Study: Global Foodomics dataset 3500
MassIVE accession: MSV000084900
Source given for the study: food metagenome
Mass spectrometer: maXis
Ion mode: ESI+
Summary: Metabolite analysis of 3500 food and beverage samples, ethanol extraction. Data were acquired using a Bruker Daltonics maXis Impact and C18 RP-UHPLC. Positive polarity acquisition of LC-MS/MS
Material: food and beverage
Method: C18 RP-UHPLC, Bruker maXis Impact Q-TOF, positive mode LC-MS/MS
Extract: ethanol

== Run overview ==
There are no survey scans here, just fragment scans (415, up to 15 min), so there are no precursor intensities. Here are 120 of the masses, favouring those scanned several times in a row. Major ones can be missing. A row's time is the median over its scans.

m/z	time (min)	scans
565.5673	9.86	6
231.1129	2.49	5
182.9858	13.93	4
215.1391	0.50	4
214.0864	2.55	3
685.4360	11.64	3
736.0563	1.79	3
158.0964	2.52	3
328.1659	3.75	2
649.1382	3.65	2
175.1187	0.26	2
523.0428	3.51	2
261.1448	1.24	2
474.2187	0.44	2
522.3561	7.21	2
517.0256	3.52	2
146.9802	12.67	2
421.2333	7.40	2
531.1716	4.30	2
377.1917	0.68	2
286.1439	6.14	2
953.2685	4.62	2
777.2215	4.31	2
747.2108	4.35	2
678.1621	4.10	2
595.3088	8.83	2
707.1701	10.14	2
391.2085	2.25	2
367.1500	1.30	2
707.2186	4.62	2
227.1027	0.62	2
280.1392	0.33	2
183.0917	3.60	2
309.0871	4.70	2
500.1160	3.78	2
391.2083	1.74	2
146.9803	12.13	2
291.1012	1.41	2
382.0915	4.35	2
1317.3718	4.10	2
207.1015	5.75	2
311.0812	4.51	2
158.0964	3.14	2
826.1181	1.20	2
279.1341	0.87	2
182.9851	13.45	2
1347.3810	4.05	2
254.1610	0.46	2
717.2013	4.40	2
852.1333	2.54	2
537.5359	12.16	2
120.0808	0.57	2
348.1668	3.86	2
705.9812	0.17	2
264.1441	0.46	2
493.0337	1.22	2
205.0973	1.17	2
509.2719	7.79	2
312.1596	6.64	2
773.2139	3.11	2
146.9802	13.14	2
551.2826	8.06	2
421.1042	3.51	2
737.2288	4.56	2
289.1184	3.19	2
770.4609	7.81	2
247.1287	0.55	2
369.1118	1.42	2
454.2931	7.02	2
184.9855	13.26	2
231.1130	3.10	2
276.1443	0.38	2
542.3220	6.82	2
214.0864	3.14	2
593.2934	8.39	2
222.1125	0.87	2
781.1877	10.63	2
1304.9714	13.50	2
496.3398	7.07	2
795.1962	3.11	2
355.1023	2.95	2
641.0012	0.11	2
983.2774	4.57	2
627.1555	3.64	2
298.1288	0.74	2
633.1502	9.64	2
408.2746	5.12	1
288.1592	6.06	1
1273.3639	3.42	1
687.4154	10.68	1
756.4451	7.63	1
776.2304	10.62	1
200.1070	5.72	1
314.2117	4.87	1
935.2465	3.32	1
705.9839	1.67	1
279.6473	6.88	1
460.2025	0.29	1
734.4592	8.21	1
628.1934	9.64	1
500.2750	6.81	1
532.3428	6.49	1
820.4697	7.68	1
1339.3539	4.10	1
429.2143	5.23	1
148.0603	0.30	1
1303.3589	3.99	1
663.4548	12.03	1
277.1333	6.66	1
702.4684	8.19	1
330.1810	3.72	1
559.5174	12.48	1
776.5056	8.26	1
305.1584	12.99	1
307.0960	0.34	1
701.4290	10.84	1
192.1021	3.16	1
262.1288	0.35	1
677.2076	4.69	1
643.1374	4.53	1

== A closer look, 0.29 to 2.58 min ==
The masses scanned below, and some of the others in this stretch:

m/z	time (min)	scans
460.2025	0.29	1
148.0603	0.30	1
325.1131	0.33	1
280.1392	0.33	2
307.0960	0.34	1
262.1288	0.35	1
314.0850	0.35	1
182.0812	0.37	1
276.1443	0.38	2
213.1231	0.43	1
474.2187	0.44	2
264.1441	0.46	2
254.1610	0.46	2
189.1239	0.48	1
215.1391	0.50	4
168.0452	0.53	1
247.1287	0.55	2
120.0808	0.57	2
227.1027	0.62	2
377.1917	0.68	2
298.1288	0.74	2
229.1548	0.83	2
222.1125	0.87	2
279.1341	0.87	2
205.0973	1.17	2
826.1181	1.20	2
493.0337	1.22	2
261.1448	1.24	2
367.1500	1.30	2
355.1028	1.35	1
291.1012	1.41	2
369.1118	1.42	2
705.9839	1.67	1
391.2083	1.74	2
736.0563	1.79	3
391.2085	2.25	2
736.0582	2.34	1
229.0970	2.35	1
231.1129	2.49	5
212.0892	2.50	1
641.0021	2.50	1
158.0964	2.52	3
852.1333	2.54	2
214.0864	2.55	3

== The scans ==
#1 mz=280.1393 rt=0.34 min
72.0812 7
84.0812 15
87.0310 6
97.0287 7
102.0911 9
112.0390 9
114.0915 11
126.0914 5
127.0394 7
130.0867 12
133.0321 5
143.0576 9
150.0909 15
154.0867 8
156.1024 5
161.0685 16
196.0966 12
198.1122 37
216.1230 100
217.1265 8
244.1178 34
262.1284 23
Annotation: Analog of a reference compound (CC(C)(C)C(N)C(=O)OCC(=O)C(O)C(O)C(O)CO); mass difference -14.0157, -CH2. (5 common, 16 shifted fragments) Ion C11H22NO7+, neutral C11H21NO7. The formula is firmer than the structure.
Fragment ions:
72.0812 C4H10N+
84.0812 C5H10N+
97.0287 C5H5O2+
102.0911 C5H12NO+
114.0915 C6H12NO+
130.0867 C6H12NO2+
150.0909 C9H12NO+
154.0867 C8H12NO2+
156.1024 C8H14NO2+
196.0966 C10H14NO3+
198.1122 C10H16NO3+
216.1230 C10H18NO4+ (loss of CH2O2 + H2O)
244.1178 C11H18NO5+ (loss of 2 H2O)
262.1284 C11H20NO6+ (loss of H2O)

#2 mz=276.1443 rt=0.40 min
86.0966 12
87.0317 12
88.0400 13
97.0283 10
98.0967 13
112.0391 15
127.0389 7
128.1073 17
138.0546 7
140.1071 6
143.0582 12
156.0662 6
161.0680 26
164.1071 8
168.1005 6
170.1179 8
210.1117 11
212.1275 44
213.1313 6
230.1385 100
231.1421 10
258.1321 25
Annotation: Ion formula C12H22NO6+; adduct and structure open. Class: Carboxylic acids and derivatives.
Fragment ions:
86.0966 C5H12N+
88.0400 C3H6NO2+
97.0283 C5H5O2+
98.0967 C6H12N+
112.0391 C5H6NO2+
127.0389 C6H7O3+
128.1073 C7H14NO+
138.0546 C7H8NO2+
140.1071 C8H14NO+
156.0662 C7H10NO3+
164.1071 C10H14NO+
170.1179 C9H16NO2+
210.1117 C11H16NO3+
212.1275 C11H18NO3+ (loss of CH2O2 + H2O)
230.1385 C11H20NO4+ (loss of CH2O2)

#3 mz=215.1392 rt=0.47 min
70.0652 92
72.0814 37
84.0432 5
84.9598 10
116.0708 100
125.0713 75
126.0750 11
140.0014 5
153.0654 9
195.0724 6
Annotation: Likely formula C10H18N2O3 ([M+H]+, ion C10H19N2O3+). Class: Carboxylic acids and derivatives.
Fragment ions:
70.0652 C4H8N+
72.0814 C4H10N+
116.0708 C5H10NO2+ (loss of C5H9NO)
125.0713 C6H9N2O+ (loss of C4H10O2)
153.0654 C7H9N2O2+

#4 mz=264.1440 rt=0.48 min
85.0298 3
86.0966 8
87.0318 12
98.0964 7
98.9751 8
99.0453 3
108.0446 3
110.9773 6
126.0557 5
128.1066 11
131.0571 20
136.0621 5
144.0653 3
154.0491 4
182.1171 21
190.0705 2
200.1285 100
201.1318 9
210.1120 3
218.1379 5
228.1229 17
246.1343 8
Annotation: Likely formula C11H21NO6 ([M+H]+, ion C11H22NO6+). Class: Carboxylic acids and derivatives.
Fragment ions:
86.0966 C5H12N+
98.0964 C6H12N+
126.0557 C6H8NO2+
128.1066 C7H14NO+
182.1171 C10H16NO2+
200.1285 C10H18NO3+ (loss of CH2O2 + H2O)
218.1379 C10H20NO4+ (loss of CH2O2)
228.1229 C11H18NO4+ (loss of 2 H2O)
246.1343 C11H20NO5+ (loss of H2O)
Structure candidates for C11H21NO6 [M+H]+, most likely first:
19% CC(C)CC(NCC(=O)C(O)C(O)CO)C(=O)O
16% CC(C)CC(NCC1(O)OCC(O)C1O)C(=O)O (in silico)
65% something else

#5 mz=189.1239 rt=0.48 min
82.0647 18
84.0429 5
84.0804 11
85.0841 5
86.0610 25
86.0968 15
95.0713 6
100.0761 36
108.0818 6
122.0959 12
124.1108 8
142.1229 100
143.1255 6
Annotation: Likely formula C8H16N2O3 ([M+H]+, ion C8H17N2O3+).

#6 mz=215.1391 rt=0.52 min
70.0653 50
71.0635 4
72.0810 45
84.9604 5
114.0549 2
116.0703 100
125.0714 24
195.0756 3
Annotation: Likely formula C10H18N2O3 ([M+H]+, ion C10H19N2O3+). Class: Carboxylic acids and derivatives.
Fragment ions:
70.0653 C4H8N+
72.0810 C4H10N+
116.0703 C5H10NO2+ (loss of C5H9NO)
125.0714 C6H9N2O+ (loss of C4H10O2)

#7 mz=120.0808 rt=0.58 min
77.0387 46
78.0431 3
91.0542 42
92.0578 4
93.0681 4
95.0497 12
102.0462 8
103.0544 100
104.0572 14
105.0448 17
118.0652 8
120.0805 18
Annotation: Ion formula C8H10N+; adduct and structure open.
Fragment ions:
77.0387 C6H5+ (loss of C2H5N)
91.0542 C7H7+ (loss of CH3N)
103.0544 C8H7+ (loss of NH3)
120.0805 precursor

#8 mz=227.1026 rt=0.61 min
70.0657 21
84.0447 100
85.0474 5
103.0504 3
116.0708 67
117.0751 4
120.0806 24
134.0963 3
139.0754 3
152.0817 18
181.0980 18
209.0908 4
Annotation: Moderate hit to PyroGlu-Pro, O=C1CCC(C(=O)N2CCCC2C(=O)O)N1; C10H14N2O4 as [M+H]+. The formula is firmer than the structure. Compound class: Carboxylic acids and derivatives.
Fragment ions:
70.0657 C4H8N+
84.0447 C4H6NO+
116.0708 C5H10NO2+
181.0980 C9H13N2O2+ (loss of CH2O2)

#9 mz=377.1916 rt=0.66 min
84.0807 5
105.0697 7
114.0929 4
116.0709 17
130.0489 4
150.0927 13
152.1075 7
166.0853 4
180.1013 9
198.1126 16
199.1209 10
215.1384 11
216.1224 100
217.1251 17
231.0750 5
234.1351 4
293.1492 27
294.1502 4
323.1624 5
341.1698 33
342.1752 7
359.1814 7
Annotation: Likely formula C16H28N2O8 ([M+H]+, ion C16H29N2O8+). Class: Carboxylic acids and derivatives.
Fragment ions:
84.0807 C5H10N+
105.0697 C8H9+
116.0709 C5H10NO2+
152.1075 C9H14NO+
180.1013 C10H14NO2+
198.1126 C10H16NO3+
215.1384 C10H19N2O3+
216.1224 C10H18NO4+
293.1492 C15H21N2O4+
341.1698 C16H25N2O6+ (loss of 2 H2O)
359.1814 C16H27N2O7+ (loss of H2O)
Structure candidates for C16H28N2O8 [M+H]+, most likely first:
14% CC(C)C(NCC(=O)C(O)C(O)C(O)CO)C(=O)N1CCCC1C(=O)O (in silico)
86% something else

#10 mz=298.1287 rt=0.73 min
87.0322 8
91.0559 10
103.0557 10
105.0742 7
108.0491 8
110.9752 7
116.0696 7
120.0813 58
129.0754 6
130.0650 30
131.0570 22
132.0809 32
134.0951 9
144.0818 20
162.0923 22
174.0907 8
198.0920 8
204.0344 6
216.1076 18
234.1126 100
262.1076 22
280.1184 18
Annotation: Likely formula C14H19NO6 ([M+H]+, ion C14H20NO6+). Class: Carboxylic acids and derivatives.
Fragment ions:
116.0696 C5H10NO2+
120.0813 C8H10N+
130.0650 C9H8N+
132.0809 C9H10N+
174.0907 C11H12NO+
198.0920 C13H12NO+
234.1126 C13H16NO3+ (loss of CH2O2 + H2O)
262.1076 C14H16NO4+ (loss of 2 H2O)
280.1184 C14H18NO5+ (loss of H2O)
Structure candidates for C14H19NO6 [M+H]+, most likely first:
28% O=C(O)C(Cc1ccccc1)NCC1(O)OCC(O)C1O
5% O=CC(NC(Cc1ccccc1)C(=O)O)C(O)C(O)CO (in silico)
3% O=C(O)C(Cc1ccccc1)N=CC(O)C(O)C(O)CO (in silico)
64% something else

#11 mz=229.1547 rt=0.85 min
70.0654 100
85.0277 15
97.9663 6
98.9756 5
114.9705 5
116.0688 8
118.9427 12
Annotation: Ion formula C11H21N2O3+; adduct and structure open.
Fragment ions:
70.0654 C4H8N+
85.0277 C4H5O2+

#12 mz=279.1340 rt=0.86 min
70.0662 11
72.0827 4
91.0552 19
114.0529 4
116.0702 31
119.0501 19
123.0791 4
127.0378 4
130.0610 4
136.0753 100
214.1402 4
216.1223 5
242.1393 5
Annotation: tyrosyl-proline, C14H18N2O4, [M+H]+, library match (level 2). SMILES NC(Cc1ccc(O)cc1)C(=O)N1CCCC1C(=O)O. (Organic acids and derivatives / Carboxylic acids and derivatives).
Fragment ions:
116.0702 C5H10NO2+
119.0501 C8H7O+
136.0753 C8H10NO+ tyrosine immonium

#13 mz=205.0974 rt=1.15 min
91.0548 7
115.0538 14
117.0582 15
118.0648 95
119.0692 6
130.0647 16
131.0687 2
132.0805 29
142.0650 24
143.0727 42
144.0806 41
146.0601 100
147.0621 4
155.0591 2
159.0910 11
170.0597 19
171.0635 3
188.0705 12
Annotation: Putatively Tryptophan (C11H12N2O2, [M+H]+): OC(=O)C(N)Cc1c[nH]c2ccccc12. (Organoheterocyclic compounds > Indoles and derivatives).
Fragment ions:
91.0548 C7H7+
115.0538 C9H7+ (loss of C2H6N2O2)
117.0582 C8H7N+•
118.0648 C8H8N+ (loss of C3H5NO2)
130.0647 C9H8N+ indolylmethyl (quinolinium)
132.0805 C9H10N+ (loss of C2H3NO2)
142.0650 C10H8N+ (loss of CH5NO2)
143.0727 C10H9N+•
144.0806 C10H10N+ (loss of CH3NO2)
146.0601 C9H8NO+ (loss of C2H5NO)
159.0910 C10H11N2+ tryptophan immonium
170.0597 C11H8NO+ (loss of H2O + NH3)
188.0705 C11H10NO2+ (loss of NH3)

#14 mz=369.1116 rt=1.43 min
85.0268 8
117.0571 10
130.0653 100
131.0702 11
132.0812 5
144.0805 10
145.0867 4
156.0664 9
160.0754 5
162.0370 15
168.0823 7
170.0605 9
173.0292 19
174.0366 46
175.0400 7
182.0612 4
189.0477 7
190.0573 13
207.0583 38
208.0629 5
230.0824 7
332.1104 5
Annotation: [M+H]+ of C16H20N2O6S, probably 3-Indolylmethyldesulfoglucosinolate, OCC1OC(SC(Cc2c[nH]c3ccccc23)=NO)C(O)C(O)C1O.
Fragment ions:
130.0653 C9H8N+ indolylmethyl (quinolinium)
132.0812 C9H10N+
144.0805 C10H10N+
156.0664 C7H10NO3+
160.0754 C10H10NO+
162.0370 C9H8NS+
170.0605 C11H8NO+
173.0292 C10H7NS+•
174.0366 C10H8NS+
189.0477 C10H9N2S+
207.0583 C10H11N2OS+
Structure candidates for C16H20N2O6S [M+H]+, most likely first:
74% 3-Indolylmethyldesulfoglucosinolate, OCC1OC(SC(Cc2c[nH]c3ccccc23)=NO)C(O)C(O)C1O
26% something else

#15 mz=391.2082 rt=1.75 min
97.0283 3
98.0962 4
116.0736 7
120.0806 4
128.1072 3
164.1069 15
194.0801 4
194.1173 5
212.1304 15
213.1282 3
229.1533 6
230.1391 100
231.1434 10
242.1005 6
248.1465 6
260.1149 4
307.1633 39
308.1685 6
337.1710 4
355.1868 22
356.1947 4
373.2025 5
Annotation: Likely formula C17H30N2O8 ([M+H]+, ion C17H31N2O8+). Class: Carboxylic acids and derivatives.
Fragment ions:
98.0962 C6H12N+
164.1069 C10H14NO+
194.0801 C10H12NO3+
194.1173 C11H16NO2+
212.1304 C14H16N2+•
230.1391 C11H20NO4+
355.1868 C17H27N2O6+ (loss of 2 H2O)
Structure candidates for C17H30N2O8 [M+H]+, most likely first:
17% CC(C)CC(NCC(=O)C(O)C(O)C(O)CO)C(=O)N1CCCC1C(=O)O (in silico)
3% CCC(C)C(NCC(=O)C(O)C(O)C(O)CO)C(=O)N1CCCC1C(=O)O (in silico)
80% something else

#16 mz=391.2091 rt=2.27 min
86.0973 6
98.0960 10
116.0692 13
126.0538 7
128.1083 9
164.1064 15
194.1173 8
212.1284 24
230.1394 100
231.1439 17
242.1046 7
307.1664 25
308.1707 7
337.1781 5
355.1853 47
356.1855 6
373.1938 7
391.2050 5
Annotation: Likely formula C17H30N2O8 ([M+H]+, ion C17H31N2O8+). Class: Carboxylic acids and derivatives.
Fragment ions:
86.0973 C5H12N+
98.0960 C6H12N+
164.1064 C10H14NO+
194.1173 C11H16NO2+
212.1284 C11H18NO3+
230.1394 C11H20NO4+
355.1853 C17H27N2O6+ (loss of 2 H2O)
391.2050 precursor
Structure candidates for C17H30N2O8 [M+H]+, most likely first:
17% CC(C)CC(NCC(=O)C(O)C(O)C(O)CO)C(=O)N1CCCC1C(=O)O (in silico)
3% CCC(C)C(NCC(=O)C(O)C(O)C(O)CO)C(=O)N1CCCC1C(=O)O (in silico)
80% something else

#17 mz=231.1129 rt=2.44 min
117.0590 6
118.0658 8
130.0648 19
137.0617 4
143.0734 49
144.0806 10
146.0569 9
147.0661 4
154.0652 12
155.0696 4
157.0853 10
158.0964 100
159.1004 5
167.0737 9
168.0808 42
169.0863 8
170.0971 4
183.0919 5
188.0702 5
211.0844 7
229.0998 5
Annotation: [M+H]+ of Tetrahydroharman-3-carboxylic acid (C13H14N2O2); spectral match. CC1NC(C(=O)O)Cc2c1[nH]c1ccccc21. Belongs to Alkaloids and derivatives > Harmala alkaloids.
Fragment ions:
118.0658 C8H8N+
130.0648 C9H8N+ indolylmethyl (quinolinium)
143.0734 C10H9N+•
144.0806 C10H10N+ (loss of C3H5NO2)
154.0652 C11H8N+ (loss of C2H7NO2)
158.0964 C11H12N+ (loss of C2H3NO2)
168.0808 C12H10N+ (loss of CH5NO2)
170.0971 C12H12N+ (loss of CH3NO2)
188.0702 C11H10NO2+ (loss of C2H5N)

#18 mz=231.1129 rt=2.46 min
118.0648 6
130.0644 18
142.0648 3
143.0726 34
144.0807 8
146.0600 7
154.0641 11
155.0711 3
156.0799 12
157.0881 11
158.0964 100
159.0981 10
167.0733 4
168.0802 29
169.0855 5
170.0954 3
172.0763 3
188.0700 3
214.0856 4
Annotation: C13H14N2O2, seen as [M+H]+. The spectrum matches Tetrahydroharman-3-carboxylic acid, CC1NC(C(=O)O)Cc2c1[nH]c1ccccc21 (MSI level 2). Belongs to Alkaloids and derivatives > Harmala alkaloids.
Fragment ions:
118.0648 C8H8N+
130.0644 C9H8N+ indolylmethyl (quinolinium)
142.0648 C10H8N+ (loss of C3H7NO2)
143.0726 C10H9N+•
144.0807 C10H10N+ (loss of C3H5NO2)
146.0600 C9H8NO+ (loss of C4H7NO)
154.0641 C11H8N+ (loss of C2H7NO2)
156.0799 C11H10N+ (loss of C2H5NO2)
157.0881 C11H11N+•
158.0964 C11H12N+ (loss of C2H3NO2)
168.0802 C12H10N+ (loss of CH5NO2)
170.0954 C12H12N+ (loss of CH3NO2)
188.0700 C11H10NO2+ (loss of C2H5N)
214.0856 C13H12NO2+ (loss of NH3)

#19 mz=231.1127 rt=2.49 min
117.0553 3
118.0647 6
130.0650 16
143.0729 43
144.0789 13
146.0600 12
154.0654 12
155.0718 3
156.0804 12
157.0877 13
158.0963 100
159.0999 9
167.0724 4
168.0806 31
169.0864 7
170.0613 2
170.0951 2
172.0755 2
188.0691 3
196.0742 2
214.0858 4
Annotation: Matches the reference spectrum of Tetrahydroharman-3-carboxylic acid. Formula C13H14N2O2, ion [M+H]+, structure CC1NC(C(=O)O)Cc2c1[nH]c1ccccc21. Class: Alkaloids and derivatives > Harmala alkaloids.
Fragment ions:
118.0647 C8H8N+
130.0650 C9H8N+ indolylmethyl (quinolinium)
143.0729 C10H9N+•
146.0600 C9H8NO+ (loss of C4H7NO)
154.0654 C11H8N+ (loss of C2H7NO2)
156.0804 C11H10N+ (loss of C2H5NO2)
157.0877 C11H11N+•
158.0963 C11H12N+ (loss of C2H3NO2)
168.0806 C12H10N+ (loss of CH5NO2)
214.0858 C13H12NO2+ (loss of NH3)

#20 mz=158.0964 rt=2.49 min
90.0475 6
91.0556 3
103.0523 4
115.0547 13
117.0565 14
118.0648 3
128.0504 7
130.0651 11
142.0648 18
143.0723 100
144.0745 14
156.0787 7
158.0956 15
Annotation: Ion formula C11H12N+; adduct and structure open. Possibly formed in the source.
Fragment ions:
115.0547 C9H7+ (loss of C2H5N)
117.0565 C8H7N+•
128.0504 C9H6N+ (loss of C2H6)
130.0651 C9H8N+ (loss of C2H4)
142.0648 C10H8N+ (loss of CH4)
143.0723 C10H9N+•
158.0956 precursor

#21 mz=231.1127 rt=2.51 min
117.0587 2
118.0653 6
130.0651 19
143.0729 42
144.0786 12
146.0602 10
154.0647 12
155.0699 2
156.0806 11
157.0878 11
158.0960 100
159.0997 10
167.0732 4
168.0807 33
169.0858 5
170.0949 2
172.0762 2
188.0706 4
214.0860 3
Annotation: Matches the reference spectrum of Tetrahydroharman-3-carboxylic acid. Formula C13H14N2O2, ion [M+H]+, structure CC1NC(C(=O)O)Cc2c1[nH]c1ccccc21. Compound class: Alkaloids and derivatives > Harmala alkaloids.
Fragment ions:
118.0653 C8H8N+
130.0651 C9H8N+ indolylmethyl (quinolinium)
143.0729 C10H9N+•
146.0602 C9H8NO+ (loss of C4H7NO)
154.0647 C11H8N+ (loss of C2H7NO2)
156.0806 C11H10N+ (loss of C2H5NO2)
157.0878 C11H11N+•
158.0960 C11H12N+ (loss of C2H3NO2)
168.0807 C12H10N+ (loss of CH5NO2)
188.0706 C11H10NO2+ (loss of C2H5N)
214.0860 C13H12NO2+ (loss of NH3)

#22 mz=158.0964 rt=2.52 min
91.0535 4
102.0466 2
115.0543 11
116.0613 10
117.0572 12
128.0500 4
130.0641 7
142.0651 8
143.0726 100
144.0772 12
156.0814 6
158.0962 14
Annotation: Ion formula C11H12N+; adduct and structure open. Possibly formed in the source.
Fragment ions:
91.0535 C7H7+ (loss of C4H5N)
115.0543 C9H7+ (loss of C2H5N)
117.0572 C8H7N+•
130.0641 C9H8N+ (loss of C2H4)
142.0651 C10H8N+ (loss of CH4)
143.0726 C10H9N+•
158.0962 precursor

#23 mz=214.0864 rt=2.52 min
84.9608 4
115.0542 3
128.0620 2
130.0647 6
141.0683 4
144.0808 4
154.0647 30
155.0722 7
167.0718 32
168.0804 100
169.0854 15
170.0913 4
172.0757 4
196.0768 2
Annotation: Appears at about the same time as scan 17, and together they fit one molecule, C13H14N2O2, as [M+H]+ there and [M+H-NH3]+ here. So this ion is probably C13H12NO2+.
Fragment ions:
130.0647 C9H8N+ (loss of C4H4O2)
154.0647 C11H8N+ (loss of C2H4O2)
168.0804 C12H10N+ (loss of CH2O2)
172.0757 C11H10NO+ (loss of C2H2O)
Structure candidates for C13H11NO2 [M+H]+, most likely first:
6% 5-(1H-indol-3-yl)penta-2,4-dienoic acid, O=C(O)C=CC=Cc1c[nH]c2ccccc12
5% 2-(3H-pyrrolo[1,2-a]indol-3-yl)acetic acid, O=C(O)CC1C=Cn2c1cc1ccccc12
89% something else

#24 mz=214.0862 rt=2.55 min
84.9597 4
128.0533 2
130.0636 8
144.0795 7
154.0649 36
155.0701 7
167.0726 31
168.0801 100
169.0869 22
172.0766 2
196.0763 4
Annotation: Elutes with scan 17, and the two masses fit one molecule, C13H14N2O2, as [M+H]+ there and [M+H-NH3]+ here. The ion is then C13H12NO2+.
Fragment ions:
154.0649 C11H8N+ (loss of C2H4O2)
167.0726 C12H9N+•
168.0801 C12H10N+ (loss of CH2O2)
Structure candidates for C13H11NO2 [M+H]+, most likely first:
6% 5-(1H-indol-3-yl)penta-2,4-dienoic acid, O=C(O)C=CC=Cc1c[nH]c2ccccc12
5% 2-(3H-pyrrolo[1,2-a]indol-3-yl)acetic acid, O=C(O)CC1C=Cn2c1cc1ccccc12
89% something else

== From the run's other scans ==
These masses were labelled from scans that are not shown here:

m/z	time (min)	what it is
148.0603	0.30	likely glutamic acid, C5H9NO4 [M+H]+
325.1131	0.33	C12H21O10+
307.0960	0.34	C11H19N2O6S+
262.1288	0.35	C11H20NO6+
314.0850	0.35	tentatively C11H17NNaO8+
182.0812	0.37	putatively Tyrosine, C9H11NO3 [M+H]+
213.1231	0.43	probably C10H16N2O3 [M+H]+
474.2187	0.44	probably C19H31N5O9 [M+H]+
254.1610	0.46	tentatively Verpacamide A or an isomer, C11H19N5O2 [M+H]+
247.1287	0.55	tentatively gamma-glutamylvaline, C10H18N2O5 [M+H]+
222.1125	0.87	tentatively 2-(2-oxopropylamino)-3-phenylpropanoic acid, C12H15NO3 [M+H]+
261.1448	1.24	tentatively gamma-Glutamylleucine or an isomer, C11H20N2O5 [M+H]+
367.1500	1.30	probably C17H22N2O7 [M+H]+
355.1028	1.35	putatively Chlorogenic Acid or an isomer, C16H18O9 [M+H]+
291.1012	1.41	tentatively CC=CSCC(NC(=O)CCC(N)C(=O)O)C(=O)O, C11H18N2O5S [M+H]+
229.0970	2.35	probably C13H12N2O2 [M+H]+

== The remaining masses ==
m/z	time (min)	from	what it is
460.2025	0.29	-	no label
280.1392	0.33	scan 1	C11H22NO7+
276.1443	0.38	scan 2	C12H22NO6+
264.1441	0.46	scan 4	probably C11H21NO6 [M+H]+
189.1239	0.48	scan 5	probably C8H16N2O3 [M+H]+
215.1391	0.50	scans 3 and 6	probably C10H18N2O3 [M+H]+
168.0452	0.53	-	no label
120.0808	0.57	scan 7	C8H10N+
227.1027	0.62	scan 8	tentatively PyroGlu-Pro or an isomer, C10H14N2O4 [M+H]+
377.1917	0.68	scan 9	probably C16H28N2O8 [M+H]+
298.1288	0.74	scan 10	probably C14H19NO6 [M+H]+
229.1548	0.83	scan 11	C11H21N2O3+
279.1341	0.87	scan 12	putatively tyrosyl-proline, C14H18N2O4 [M+H]+
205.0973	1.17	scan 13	putatively Tryptophan, C11H12N2O2 [M+H]+
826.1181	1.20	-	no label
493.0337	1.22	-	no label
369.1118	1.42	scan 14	likely 3-Indolylmethyldesulfoglucosinolate, C16H20N2O6S [M+H]+
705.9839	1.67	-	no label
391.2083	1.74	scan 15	probably C17H30N2O8 [M+H]+
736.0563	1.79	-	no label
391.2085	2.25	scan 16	probably C17H30N2O8 [M+H]+
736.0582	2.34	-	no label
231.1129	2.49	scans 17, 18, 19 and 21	putatively Tetrahydroharman-3-carboxylic acid, C13H14N2O2 [M+H]+
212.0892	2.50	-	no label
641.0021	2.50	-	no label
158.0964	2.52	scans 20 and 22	C11H12N+
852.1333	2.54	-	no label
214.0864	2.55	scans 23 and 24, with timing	probably [M+H-NH3]+ of the molecule that gives 231.1129 (putatively Tetrahydroharman-3-carboxylic acid)

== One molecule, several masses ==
- At 2.49 min, 2 masses probably come from one molecule, putatively Tetrahydroharman-3-carboxylic acid (C13H14N2O2): 231.1129 [M+H]+ and 214.0864 [M+H-NH3]+.